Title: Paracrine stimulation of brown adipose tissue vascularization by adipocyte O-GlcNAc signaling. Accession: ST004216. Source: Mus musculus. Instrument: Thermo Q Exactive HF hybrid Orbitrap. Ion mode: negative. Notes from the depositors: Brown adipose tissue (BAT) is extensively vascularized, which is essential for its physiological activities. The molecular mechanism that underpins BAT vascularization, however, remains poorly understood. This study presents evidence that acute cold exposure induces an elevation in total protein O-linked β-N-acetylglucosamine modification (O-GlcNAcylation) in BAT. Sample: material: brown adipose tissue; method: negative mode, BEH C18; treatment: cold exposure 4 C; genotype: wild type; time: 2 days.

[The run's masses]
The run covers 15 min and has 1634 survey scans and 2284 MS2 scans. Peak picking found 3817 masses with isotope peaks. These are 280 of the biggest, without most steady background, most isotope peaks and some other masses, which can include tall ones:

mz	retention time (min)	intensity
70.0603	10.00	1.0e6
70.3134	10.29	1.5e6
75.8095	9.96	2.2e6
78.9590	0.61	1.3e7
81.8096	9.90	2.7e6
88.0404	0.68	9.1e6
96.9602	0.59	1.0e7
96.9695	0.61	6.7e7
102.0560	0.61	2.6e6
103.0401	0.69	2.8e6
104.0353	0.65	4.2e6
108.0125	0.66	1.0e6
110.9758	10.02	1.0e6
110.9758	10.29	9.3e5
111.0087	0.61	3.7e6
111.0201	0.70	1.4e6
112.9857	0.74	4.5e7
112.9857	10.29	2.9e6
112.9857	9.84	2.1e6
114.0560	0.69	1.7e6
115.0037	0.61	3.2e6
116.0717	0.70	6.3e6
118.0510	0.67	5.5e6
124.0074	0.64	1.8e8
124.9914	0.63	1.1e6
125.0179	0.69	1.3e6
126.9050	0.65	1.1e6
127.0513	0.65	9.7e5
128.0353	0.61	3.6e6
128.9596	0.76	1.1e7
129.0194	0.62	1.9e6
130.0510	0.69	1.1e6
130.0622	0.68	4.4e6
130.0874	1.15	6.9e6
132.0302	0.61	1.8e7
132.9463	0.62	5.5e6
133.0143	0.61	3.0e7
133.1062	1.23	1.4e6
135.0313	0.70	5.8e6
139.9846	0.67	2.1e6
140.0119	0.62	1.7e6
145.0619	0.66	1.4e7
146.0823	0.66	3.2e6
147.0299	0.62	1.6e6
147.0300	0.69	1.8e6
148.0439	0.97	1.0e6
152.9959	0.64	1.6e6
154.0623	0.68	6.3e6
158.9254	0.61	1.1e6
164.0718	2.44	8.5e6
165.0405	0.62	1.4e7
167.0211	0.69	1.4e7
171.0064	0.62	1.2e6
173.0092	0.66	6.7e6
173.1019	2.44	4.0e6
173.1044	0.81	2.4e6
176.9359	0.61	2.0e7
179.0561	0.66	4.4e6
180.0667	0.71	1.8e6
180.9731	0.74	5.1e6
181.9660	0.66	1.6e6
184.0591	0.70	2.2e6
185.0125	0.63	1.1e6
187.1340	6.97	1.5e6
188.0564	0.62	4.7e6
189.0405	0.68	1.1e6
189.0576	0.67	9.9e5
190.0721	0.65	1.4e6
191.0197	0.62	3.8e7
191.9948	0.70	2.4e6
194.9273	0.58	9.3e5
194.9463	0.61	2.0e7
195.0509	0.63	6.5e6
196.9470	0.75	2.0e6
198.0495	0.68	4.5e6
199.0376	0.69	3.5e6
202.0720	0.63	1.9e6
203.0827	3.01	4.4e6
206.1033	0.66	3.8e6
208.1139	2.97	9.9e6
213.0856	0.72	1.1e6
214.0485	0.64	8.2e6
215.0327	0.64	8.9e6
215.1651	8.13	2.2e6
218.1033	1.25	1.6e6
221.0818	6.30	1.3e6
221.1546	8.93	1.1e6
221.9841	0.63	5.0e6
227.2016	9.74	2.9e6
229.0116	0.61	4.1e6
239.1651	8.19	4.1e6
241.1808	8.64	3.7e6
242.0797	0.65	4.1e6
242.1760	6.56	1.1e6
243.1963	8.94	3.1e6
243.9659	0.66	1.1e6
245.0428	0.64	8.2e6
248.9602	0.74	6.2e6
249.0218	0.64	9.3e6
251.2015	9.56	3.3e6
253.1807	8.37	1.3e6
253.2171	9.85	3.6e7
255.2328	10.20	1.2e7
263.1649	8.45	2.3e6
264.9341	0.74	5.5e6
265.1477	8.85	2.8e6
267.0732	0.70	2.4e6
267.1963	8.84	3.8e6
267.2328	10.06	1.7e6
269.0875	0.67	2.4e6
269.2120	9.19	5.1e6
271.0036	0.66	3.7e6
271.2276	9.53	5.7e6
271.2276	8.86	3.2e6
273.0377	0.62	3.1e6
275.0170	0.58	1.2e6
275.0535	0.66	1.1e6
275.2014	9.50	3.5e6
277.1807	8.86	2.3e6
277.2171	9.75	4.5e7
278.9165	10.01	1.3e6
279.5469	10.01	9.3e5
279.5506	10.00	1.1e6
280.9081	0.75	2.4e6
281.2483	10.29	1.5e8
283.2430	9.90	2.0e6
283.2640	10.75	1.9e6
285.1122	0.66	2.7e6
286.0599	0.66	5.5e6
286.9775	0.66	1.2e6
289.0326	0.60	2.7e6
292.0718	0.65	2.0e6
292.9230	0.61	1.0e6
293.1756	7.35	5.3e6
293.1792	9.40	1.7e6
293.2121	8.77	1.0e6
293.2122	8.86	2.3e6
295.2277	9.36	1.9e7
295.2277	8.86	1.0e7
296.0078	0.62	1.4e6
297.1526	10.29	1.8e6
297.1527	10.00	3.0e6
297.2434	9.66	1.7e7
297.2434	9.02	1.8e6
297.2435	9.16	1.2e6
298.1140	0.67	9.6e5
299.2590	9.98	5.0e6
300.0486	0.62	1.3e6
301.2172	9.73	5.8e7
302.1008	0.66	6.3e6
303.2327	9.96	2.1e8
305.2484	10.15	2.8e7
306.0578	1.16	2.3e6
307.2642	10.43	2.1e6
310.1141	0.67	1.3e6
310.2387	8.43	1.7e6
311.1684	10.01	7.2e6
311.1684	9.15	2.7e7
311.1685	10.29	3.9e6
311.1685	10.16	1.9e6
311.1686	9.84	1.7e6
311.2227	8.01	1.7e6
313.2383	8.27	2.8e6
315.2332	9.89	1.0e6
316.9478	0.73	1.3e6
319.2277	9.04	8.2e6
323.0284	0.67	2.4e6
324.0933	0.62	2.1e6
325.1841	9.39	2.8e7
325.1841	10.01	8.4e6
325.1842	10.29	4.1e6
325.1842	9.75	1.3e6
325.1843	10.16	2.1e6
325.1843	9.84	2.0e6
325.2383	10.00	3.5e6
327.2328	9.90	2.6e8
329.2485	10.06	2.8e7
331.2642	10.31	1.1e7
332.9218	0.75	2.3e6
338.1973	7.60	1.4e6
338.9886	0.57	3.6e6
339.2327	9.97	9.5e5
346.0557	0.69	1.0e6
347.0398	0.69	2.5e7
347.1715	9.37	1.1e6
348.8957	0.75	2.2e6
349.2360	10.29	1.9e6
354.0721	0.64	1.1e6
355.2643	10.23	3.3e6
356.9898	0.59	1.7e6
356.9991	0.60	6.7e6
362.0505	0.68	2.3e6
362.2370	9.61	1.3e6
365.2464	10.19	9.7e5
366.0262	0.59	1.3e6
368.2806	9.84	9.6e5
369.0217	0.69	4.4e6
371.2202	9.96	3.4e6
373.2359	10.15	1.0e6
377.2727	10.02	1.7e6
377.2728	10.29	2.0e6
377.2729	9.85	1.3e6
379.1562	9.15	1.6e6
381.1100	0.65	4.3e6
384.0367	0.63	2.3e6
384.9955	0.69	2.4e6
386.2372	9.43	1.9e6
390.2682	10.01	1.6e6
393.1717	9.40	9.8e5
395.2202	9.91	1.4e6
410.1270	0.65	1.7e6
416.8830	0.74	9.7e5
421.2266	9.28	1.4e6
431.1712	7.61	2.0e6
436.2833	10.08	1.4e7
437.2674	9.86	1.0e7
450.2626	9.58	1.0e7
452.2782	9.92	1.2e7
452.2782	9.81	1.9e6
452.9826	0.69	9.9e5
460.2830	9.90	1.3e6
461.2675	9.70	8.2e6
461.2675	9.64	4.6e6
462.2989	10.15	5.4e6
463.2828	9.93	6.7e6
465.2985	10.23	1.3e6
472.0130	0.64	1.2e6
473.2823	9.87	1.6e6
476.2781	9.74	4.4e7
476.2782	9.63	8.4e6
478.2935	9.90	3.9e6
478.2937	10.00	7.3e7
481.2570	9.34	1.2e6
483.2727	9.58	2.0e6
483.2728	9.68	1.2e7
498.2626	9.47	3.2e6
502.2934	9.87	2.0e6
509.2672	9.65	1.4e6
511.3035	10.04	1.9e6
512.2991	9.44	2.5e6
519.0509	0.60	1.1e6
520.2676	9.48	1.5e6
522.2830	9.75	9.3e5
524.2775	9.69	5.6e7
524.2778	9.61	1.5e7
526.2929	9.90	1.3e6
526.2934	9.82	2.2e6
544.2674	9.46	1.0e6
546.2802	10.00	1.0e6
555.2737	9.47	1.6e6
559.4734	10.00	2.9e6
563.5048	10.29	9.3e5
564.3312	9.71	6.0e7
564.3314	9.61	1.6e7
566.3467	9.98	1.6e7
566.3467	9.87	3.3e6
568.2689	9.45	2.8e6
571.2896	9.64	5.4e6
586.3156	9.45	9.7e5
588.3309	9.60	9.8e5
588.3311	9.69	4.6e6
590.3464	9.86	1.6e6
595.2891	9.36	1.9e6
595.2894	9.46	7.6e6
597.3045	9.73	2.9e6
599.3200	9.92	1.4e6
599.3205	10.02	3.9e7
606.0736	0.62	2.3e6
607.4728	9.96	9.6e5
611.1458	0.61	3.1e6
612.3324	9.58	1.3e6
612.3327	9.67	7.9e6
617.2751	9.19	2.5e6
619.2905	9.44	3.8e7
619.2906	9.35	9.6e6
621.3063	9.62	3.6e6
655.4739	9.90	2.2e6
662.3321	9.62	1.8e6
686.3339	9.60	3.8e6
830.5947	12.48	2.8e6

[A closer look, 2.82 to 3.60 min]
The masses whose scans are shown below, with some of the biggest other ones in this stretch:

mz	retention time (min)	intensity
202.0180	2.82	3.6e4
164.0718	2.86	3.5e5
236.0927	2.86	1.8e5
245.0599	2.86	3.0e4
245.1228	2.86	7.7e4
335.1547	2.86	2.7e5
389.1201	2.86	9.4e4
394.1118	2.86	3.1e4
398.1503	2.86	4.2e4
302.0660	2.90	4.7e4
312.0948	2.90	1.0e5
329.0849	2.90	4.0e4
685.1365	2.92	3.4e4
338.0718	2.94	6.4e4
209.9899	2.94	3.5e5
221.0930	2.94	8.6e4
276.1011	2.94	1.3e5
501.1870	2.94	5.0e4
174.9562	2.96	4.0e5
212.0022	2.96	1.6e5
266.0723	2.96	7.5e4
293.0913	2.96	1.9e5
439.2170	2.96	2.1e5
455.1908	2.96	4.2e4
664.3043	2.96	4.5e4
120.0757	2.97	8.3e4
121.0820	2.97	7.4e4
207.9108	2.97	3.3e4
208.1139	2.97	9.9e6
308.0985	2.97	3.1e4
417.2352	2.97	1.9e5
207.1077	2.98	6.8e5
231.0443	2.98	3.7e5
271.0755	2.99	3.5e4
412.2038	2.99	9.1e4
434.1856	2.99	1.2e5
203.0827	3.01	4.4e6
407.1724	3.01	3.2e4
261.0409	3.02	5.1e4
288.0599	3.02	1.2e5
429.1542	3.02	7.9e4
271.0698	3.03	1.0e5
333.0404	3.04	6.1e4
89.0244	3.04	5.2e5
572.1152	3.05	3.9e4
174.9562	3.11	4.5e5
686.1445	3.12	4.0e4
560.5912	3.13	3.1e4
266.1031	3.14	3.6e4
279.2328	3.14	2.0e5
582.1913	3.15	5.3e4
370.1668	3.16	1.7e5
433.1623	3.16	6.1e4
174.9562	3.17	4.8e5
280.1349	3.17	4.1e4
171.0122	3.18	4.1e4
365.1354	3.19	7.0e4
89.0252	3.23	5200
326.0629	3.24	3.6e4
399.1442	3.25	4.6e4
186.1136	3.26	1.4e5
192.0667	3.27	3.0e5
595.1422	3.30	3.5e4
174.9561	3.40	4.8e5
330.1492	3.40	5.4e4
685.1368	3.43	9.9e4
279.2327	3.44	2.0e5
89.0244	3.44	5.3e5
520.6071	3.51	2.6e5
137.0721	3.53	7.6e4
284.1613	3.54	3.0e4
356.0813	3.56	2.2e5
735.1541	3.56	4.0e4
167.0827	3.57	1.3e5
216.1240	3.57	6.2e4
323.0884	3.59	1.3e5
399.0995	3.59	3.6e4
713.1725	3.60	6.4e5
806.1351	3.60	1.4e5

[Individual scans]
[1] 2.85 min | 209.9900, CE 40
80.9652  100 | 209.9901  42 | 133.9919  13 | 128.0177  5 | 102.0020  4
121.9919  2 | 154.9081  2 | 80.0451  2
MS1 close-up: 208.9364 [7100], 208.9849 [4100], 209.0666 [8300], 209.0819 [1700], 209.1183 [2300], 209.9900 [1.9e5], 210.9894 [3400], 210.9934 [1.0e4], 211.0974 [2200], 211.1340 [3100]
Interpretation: Ion C5H8NO4S2-, likely [M-H]- of C5H9NO4S2; structure open. (p = 0.99).
Annotated peaks: 80.9652: HO3S- (C5H7NOS lost) | 128.0177: C5H6NOS- (H2O3S lost) | 133.9919: C3H4NO3S- (C2H4OS lost) | 209.9901: C5H8NO4S2- precursor

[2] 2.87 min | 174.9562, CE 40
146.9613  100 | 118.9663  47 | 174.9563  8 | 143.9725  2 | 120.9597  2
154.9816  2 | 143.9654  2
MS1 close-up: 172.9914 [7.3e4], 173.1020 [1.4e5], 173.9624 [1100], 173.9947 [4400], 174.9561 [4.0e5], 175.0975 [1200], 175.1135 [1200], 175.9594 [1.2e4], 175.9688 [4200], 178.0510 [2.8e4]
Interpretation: Likely inorganic or metal-containing ion. (p = 0.65)

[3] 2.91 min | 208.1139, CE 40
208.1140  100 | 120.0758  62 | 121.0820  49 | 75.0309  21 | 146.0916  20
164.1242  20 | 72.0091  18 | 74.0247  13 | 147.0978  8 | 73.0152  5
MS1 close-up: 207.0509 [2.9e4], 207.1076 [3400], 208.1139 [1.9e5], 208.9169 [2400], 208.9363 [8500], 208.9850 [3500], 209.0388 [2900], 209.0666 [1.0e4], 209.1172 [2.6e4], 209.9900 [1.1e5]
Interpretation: Losses from the precursor: CO2 to 164.1242.

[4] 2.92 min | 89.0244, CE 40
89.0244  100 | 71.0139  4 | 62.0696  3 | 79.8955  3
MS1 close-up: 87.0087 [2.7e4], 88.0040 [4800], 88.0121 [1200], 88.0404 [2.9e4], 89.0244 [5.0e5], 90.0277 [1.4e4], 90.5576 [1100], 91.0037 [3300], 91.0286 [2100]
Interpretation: Ion C3H5O3-, likely [M-H]- of C3H6O3; structure open.

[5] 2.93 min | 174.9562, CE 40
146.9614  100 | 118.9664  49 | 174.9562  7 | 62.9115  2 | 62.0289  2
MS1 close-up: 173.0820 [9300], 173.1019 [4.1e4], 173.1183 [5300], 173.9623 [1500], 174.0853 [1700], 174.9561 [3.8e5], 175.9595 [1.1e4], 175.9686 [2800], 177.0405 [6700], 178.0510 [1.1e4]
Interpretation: Likely inorganic or metal-containing ion. (p = 0.65)

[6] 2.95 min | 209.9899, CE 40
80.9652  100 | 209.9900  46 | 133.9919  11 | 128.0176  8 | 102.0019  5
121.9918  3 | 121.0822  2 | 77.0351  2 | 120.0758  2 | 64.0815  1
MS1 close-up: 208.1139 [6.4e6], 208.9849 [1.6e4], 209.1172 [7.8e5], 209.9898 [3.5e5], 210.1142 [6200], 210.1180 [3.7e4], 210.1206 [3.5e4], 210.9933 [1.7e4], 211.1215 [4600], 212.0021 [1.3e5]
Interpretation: Ion C5H8NO4S2-, likely [M-H]- of C5H9NO4S2; structure open. (p = 0.99).
Annotated peaks: 80.9652: HO3S- (C5H7NOS lost) | 102.0019: C3H4NOS- (C2H4O3S lost) | 128.0176: C5H6NOS- (H2O3S lost) | 133.9919: C3H4NO3S- (C2H4OS lost) | 209.9900: C5H8NO4S2- precursor

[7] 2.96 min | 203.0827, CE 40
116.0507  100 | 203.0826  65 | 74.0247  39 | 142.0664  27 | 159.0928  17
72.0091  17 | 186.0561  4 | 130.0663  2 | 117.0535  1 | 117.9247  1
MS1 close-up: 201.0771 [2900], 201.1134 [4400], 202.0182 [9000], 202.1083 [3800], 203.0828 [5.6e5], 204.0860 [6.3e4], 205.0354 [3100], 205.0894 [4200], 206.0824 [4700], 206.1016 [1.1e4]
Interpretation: [M-H]-, C11H12N2O2, NC(Cc1c[nH]c2ccccc12)C(=O)O, Tryptophan [level 2].
Annotated peaks: 72.0091: C2H2NO2- (C9H9N lost) | 74.0247: C2H4NO2- glycinate | 116.0507: C8H6N- (piece *c1c[nH]c2ccccc12) | 130.0663: C9H8N- (piece *Cc1c[nH]c2ccccc12) | 142.0664: C10H8N- (CH3NO2 lost) | 159.0928: C10H11N2- (CO2 lost) | 186.0561: C11H8NO2- (NH3 lost) | 203.0826: C11H11N2O2- precursor

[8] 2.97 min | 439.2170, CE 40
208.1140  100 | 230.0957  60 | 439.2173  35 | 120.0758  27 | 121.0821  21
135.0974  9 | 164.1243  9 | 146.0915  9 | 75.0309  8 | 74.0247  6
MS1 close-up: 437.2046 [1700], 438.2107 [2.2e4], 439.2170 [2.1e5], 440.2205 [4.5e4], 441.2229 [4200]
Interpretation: No annotation.

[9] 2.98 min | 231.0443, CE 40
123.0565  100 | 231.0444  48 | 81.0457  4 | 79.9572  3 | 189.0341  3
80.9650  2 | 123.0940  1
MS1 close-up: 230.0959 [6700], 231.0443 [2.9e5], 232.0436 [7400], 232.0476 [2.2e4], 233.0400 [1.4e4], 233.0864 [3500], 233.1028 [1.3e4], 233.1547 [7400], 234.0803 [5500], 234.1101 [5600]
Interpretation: Ion C8H11N2O4S-, likely [M-H]- of C8H12N2O4S; structure open. (p = 0.88).
Annotated peaks: 81.0457: C4H5N2- (C4H6O4S lost) | 123.0565: C6H7N2O- (C2H4O3S lost) | 231.0444: C8H11N2O4S- precursor
Ranked candidates for C8H12N2O4S [M-H]-: 2-(2,5-diaminophenoxy)ethanesulfonic acid, Nc1ccc(N)c(OCCS(=O)(=O)O)c1 17% | 2-(3,4-diaminophenoxy)ethanesulfonic acid, Nc1ccc(OCCS(=O)(=O)O)cc1N 9% | 2-(2,4-diaminophenoxy)ethanesulfonic acid, Nc1ccc(OCCS(=O)(=O)O)c(N)c1 6% | O=C(NCCS(=O)(=O)O)C1C=CCN=C1 (in silico) 3% | something else 65%

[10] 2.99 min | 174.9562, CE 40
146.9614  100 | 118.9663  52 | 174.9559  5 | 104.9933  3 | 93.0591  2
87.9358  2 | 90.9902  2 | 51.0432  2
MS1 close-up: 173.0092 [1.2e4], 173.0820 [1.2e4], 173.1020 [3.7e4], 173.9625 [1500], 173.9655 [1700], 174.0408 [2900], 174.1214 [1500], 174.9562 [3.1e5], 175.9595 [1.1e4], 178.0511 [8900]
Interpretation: Likely inorganic or metal-containing ion. (p = 0.65)

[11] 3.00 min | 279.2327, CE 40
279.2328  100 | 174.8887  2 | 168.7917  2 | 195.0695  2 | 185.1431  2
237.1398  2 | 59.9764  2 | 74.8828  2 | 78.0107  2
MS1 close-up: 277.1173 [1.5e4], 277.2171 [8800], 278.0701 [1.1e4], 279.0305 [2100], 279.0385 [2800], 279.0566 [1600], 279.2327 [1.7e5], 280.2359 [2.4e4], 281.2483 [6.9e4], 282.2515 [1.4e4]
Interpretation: Ion formula probably C18H31O2-.

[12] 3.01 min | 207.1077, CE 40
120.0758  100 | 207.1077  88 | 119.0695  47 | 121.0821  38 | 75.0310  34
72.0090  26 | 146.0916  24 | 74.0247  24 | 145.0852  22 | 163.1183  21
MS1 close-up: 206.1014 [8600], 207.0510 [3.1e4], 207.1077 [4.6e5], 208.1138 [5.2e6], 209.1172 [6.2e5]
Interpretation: Losses from the precursor: CO2 to 163.1183.

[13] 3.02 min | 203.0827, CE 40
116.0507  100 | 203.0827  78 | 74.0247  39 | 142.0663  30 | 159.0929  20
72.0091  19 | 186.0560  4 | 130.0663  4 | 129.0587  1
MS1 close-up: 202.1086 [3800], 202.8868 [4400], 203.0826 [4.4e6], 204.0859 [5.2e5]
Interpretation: [M-H]-, C11H12N2O2, NC(Cc1c[nH]c2ccccc12)C(=O)O, Tryptophan [level 2].
Annotated peaks: 72.0091: C2H2NO2- (C9H9N lost) | 74.0247: C2H4NO2- glycinate | 116.0507: C8H6N- (piece *c1c[nH]c2ccccc12) | 130.0663: C9H8N- (piece *Cc1c[nH]c2ccccc12) | 142.0663: C10H8N- (CH3NO2 lost) | 159.0929: C10H11N2- (CO2 lost) | 186.0560: C11H8NO2- (NH3 lost) | 203.0827: C11H11N2O2- precursor

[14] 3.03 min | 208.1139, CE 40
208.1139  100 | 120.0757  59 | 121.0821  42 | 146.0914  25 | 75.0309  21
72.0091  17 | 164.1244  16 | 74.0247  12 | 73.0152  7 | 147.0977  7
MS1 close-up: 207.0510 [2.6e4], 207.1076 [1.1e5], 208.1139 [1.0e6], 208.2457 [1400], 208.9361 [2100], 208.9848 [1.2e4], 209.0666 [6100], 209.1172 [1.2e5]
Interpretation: Losses from the precursor: CO2 to 164.1244.

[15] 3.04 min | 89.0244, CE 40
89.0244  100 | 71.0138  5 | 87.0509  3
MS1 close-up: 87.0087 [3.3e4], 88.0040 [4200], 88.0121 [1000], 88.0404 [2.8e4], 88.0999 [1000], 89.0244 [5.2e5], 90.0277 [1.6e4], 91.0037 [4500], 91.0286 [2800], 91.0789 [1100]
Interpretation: Ion C3H5O3-, likely [M-H]- of C3H6O3; structure open. A better scan would help confirm this. (p = 0.84).
Annotated peaks: 71.0138: C3H3O2- (H2O lost) | 89.0244: C3H5O3- precursor
Ranked candidates for C3H6O3 [M-H]-: Dihydroxyacetone, O=C(CO)CO 19% | Lactic acid, CC(O)C(=O)O 8% | 1,1-dihydroxypropan-2-one, CC(=O)C(O)O 5% | Glyceraldehyde, O=CC(O)CO 3% | something else 65%

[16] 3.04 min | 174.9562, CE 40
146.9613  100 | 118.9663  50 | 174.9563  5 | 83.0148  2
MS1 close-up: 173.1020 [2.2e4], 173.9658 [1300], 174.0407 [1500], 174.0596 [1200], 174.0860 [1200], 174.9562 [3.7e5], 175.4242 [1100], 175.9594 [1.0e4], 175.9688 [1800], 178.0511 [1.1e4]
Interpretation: Likely inorganic or metal-containing ion. A better scan would help confirm this. (p = 0.78)

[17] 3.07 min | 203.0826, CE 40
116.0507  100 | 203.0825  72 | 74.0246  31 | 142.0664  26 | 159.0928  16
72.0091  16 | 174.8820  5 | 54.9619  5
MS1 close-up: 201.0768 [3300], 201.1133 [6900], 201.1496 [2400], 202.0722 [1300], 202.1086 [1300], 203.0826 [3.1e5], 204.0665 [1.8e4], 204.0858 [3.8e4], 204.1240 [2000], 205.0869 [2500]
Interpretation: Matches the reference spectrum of Tryptophan. Formula C11H12N2O2, ion [M-H]-, structure NC(Cc1c[nH]c2ccccc12)C(=O)O.
Annotated peaks: 72.0091: C2H2NO2- (C9H9N lost) | 74.0246: C2H4NO2- glycinate | 116.0507: C8H6N- (piece *c1c[nH]c2ccccc12) | 142.0664: C10H8N- (CH3NO2 lost) | 159.0928: C10H11N2- (CO2 lost) | 203.0825: C11H11N2O2- precursor

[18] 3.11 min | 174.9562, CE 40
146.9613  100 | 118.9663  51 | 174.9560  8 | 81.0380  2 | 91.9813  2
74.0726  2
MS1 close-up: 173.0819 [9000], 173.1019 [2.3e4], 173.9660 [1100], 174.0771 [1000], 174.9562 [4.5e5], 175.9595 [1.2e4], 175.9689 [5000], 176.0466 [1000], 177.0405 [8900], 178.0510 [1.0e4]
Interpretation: Likely inorganic or metal-containing ion. (p = 0.65)

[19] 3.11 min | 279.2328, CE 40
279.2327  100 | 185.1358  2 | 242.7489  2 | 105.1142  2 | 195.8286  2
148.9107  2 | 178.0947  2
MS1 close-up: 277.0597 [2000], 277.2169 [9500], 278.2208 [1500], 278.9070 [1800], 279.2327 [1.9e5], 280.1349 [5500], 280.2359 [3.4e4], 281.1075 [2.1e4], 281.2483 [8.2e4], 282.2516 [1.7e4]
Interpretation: Ion formula probably C18H31O2-.

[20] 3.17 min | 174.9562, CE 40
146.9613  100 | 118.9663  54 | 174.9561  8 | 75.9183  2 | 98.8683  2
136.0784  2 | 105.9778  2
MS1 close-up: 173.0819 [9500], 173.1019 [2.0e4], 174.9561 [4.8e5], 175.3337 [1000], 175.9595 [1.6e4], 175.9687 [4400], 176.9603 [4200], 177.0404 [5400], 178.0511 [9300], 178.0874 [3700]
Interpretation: Likely inorganic or metal-containing ion. (p = 0.65)

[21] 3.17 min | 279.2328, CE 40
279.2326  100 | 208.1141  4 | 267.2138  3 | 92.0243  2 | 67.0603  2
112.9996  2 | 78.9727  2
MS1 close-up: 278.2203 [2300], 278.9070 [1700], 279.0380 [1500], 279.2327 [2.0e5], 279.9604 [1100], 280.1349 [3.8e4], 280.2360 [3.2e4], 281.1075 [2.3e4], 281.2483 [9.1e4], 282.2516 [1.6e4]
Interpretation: Ion formula probably C18H31O2-.

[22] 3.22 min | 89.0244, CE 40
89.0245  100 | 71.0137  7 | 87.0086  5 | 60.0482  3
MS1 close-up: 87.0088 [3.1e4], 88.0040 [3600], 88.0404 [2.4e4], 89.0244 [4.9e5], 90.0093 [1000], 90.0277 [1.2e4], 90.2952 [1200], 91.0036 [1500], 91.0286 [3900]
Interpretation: Ion C3H5O3-, likely [M-H]- of C3H6O3; structure open.

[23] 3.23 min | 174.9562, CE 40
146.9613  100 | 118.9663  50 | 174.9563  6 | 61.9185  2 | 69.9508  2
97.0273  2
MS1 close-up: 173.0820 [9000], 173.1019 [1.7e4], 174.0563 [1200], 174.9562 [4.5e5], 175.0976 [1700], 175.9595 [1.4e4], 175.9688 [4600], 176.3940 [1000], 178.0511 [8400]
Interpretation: Likely inorganic or metal-containing ion. (p = 0.65)

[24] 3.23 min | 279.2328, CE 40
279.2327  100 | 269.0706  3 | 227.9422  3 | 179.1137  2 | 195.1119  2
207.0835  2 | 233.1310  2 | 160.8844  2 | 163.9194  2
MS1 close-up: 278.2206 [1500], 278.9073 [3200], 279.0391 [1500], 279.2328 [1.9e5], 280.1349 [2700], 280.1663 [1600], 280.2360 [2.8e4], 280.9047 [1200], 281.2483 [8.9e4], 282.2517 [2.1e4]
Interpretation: Ion formula probably C18H31O2-.

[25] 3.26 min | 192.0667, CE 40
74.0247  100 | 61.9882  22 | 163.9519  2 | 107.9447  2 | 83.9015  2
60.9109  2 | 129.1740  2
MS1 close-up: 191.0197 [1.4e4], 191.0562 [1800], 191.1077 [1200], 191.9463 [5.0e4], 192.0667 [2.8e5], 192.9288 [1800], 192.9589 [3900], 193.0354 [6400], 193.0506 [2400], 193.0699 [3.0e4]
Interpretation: Composition C10H10NO3-; not identified further. (p = 1.00).
Annotated peaks: 74.0247: C2H4NO2- (C8H6O lost)

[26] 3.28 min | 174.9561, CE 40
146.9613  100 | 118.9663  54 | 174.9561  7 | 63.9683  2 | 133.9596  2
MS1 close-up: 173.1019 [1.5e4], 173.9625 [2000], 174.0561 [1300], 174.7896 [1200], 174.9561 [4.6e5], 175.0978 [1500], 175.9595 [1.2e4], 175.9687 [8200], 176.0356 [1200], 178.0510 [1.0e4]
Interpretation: Likely inorganic or metal-containing ion. (p = 0.65)

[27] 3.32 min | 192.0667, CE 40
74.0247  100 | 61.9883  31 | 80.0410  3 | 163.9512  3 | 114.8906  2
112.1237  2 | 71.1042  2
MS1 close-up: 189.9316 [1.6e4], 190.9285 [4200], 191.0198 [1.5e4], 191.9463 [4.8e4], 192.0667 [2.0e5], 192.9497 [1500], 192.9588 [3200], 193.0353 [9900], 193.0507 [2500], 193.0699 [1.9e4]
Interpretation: Composition C10H10NO3-; not identified further. (p = 1.00).
Annotated peaks: 74.0247: C2H4NO2- (C8H6O lost)

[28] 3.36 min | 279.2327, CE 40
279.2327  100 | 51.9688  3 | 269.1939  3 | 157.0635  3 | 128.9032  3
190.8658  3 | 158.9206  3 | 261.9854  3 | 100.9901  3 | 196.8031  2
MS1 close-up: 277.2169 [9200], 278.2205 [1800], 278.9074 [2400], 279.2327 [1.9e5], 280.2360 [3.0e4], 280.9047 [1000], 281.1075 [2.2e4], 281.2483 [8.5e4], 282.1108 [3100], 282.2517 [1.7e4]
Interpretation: Ion formula probably C18H31O2-.

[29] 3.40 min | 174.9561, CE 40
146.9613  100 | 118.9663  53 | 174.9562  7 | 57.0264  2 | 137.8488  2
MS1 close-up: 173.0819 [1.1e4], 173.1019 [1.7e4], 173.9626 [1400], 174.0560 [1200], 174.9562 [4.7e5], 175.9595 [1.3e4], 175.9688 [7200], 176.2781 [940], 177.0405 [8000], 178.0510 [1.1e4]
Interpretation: Likely inorganic or metal-containing ion. (p = 0.65)

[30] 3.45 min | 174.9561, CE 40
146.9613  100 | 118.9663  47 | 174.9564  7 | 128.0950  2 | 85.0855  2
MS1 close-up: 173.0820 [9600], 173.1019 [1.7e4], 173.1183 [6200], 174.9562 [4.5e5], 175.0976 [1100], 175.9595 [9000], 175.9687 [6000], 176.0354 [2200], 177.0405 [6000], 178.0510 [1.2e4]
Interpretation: Likely inorganic or metal-containing ion. (p = 0.65)

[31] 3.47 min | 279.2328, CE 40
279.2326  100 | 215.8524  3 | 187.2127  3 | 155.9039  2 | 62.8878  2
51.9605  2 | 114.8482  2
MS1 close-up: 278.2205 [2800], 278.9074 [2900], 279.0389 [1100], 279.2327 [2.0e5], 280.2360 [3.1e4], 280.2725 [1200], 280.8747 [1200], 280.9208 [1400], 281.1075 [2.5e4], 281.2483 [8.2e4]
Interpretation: Ion formula probably C18H31O2-.

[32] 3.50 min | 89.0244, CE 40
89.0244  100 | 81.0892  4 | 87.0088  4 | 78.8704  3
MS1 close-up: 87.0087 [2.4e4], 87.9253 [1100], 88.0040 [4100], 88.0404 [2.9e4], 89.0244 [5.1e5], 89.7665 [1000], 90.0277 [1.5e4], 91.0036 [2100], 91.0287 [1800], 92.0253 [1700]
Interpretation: Ion C3H5O3-, likely [M-H]- of C3H6O3; structure open.

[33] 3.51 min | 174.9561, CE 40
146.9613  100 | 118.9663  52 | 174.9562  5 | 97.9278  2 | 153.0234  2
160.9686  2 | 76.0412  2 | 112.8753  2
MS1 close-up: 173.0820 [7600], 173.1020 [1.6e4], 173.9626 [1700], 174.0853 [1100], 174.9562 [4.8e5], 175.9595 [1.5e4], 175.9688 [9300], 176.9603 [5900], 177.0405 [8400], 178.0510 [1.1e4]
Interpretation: Likely inorganic or metal-containing ion. (p = 0.65)

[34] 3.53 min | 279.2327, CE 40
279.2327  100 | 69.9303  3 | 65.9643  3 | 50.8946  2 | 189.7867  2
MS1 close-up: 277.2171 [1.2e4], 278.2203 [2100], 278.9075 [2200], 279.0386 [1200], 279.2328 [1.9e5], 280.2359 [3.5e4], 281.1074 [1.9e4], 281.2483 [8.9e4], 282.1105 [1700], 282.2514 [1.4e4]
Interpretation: Ion formula probably C18H31O2-.

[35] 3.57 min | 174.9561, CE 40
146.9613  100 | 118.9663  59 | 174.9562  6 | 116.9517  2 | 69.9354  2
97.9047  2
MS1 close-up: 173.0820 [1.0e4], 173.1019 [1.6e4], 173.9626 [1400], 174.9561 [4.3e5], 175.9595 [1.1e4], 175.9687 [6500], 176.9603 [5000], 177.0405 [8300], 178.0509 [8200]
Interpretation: Likely inorganic or metal-containing ion. (p = 0.65)

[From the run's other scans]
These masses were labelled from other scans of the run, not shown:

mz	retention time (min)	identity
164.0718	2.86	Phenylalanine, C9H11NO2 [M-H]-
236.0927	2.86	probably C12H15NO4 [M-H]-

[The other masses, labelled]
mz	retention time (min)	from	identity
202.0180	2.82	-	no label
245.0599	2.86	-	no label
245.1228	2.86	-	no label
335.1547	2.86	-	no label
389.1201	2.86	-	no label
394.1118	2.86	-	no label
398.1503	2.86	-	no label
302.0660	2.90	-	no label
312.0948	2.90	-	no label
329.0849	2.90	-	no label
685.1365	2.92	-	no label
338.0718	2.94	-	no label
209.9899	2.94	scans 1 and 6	probably C5H9NO4S2 [M-H]-
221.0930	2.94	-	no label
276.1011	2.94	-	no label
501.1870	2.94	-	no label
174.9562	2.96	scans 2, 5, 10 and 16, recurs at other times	probably an inorganic or metal-containing ion (perhaps background, or a peak's tail)
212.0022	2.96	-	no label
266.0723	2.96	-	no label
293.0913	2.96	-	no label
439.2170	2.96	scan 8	no label
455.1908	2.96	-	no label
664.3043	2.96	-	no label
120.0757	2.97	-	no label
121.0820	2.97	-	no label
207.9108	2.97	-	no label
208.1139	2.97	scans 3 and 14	no label
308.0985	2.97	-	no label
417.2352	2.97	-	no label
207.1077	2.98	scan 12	no label
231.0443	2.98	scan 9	probably C8H12N2O4S [M-H]-
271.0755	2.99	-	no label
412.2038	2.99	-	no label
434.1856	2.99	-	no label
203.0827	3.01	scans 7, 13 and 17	putatively Tryptophan, C11H12N2O2 [M-H]-
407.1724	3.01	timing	probably [2M-H]- of the molecule that gives 203.0827 (putatively Tryptophan)
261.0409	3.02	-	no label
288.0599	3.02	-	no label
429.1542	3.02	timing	probably [2M+Na-2H]- of the molecule that gives 203.0827 (putatively Tryptophan)
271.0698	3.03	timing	probably [M-H+HCOONa]- of the molecule that gives 203.0827 (putatively Tryptophan)
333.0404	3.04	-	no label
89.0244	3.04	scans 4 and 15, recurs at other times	probably C3H6O3 [M-H]- (perhaps background, or a peak's tail)
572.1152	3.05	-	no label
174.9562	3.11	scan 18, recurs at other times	probably an inorganic or metal-containing ion (perhaps background, or a peak's tail)
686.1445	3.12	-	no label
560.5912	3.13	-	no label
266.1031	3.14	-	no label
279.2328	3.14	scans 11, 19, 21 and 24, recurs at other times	tentatively C18H31O2- (perhaps background, or a peak's tail)
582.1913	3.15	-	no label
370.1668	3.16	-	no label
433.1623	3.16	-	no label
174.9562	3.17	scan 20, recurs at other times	probably an inorganic or metal-containing ion (perhaps background, or a peak's tail)
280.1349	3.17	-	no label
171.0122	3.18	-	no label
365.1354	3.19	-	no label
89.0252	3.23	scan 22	probably C3H6O3 [M-H]-
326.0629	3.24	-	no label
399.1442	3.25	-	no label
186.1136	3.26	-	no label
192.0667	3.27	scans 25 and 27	C10H10NO3-
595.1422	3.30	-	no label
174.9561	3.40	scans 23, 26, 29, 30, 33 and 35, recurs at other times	probably an inorganic or metal-containing ion (perhaps background, or a peak's tail)
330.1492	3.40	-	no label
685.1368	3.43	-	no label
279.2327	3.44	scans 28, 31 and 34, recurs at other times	tentatively C18H31O2- (perhaps background, or a peak's tail)
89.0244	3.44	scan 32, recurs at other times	probably C3H6O3 [M-H]- (perhaps background, or a peak's tail)
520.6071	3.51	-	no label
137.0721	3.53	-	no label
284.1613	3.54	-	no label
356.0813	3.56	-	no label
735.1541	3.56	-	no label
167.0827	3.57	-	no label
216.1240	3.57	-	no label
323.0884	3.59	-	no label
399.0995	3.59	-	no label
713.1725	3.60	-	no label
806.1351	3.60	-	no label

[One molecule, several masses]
- At 3.01 min, 4 masses probably come from one molecule, putatively Tryptophan (C11H12N2O2): 203.0827 [M-H]-, 271.0698 [M-H+HCOONa]-, 407.1724 [2M-H]- and 429.1542 [2M+Na-2H]-.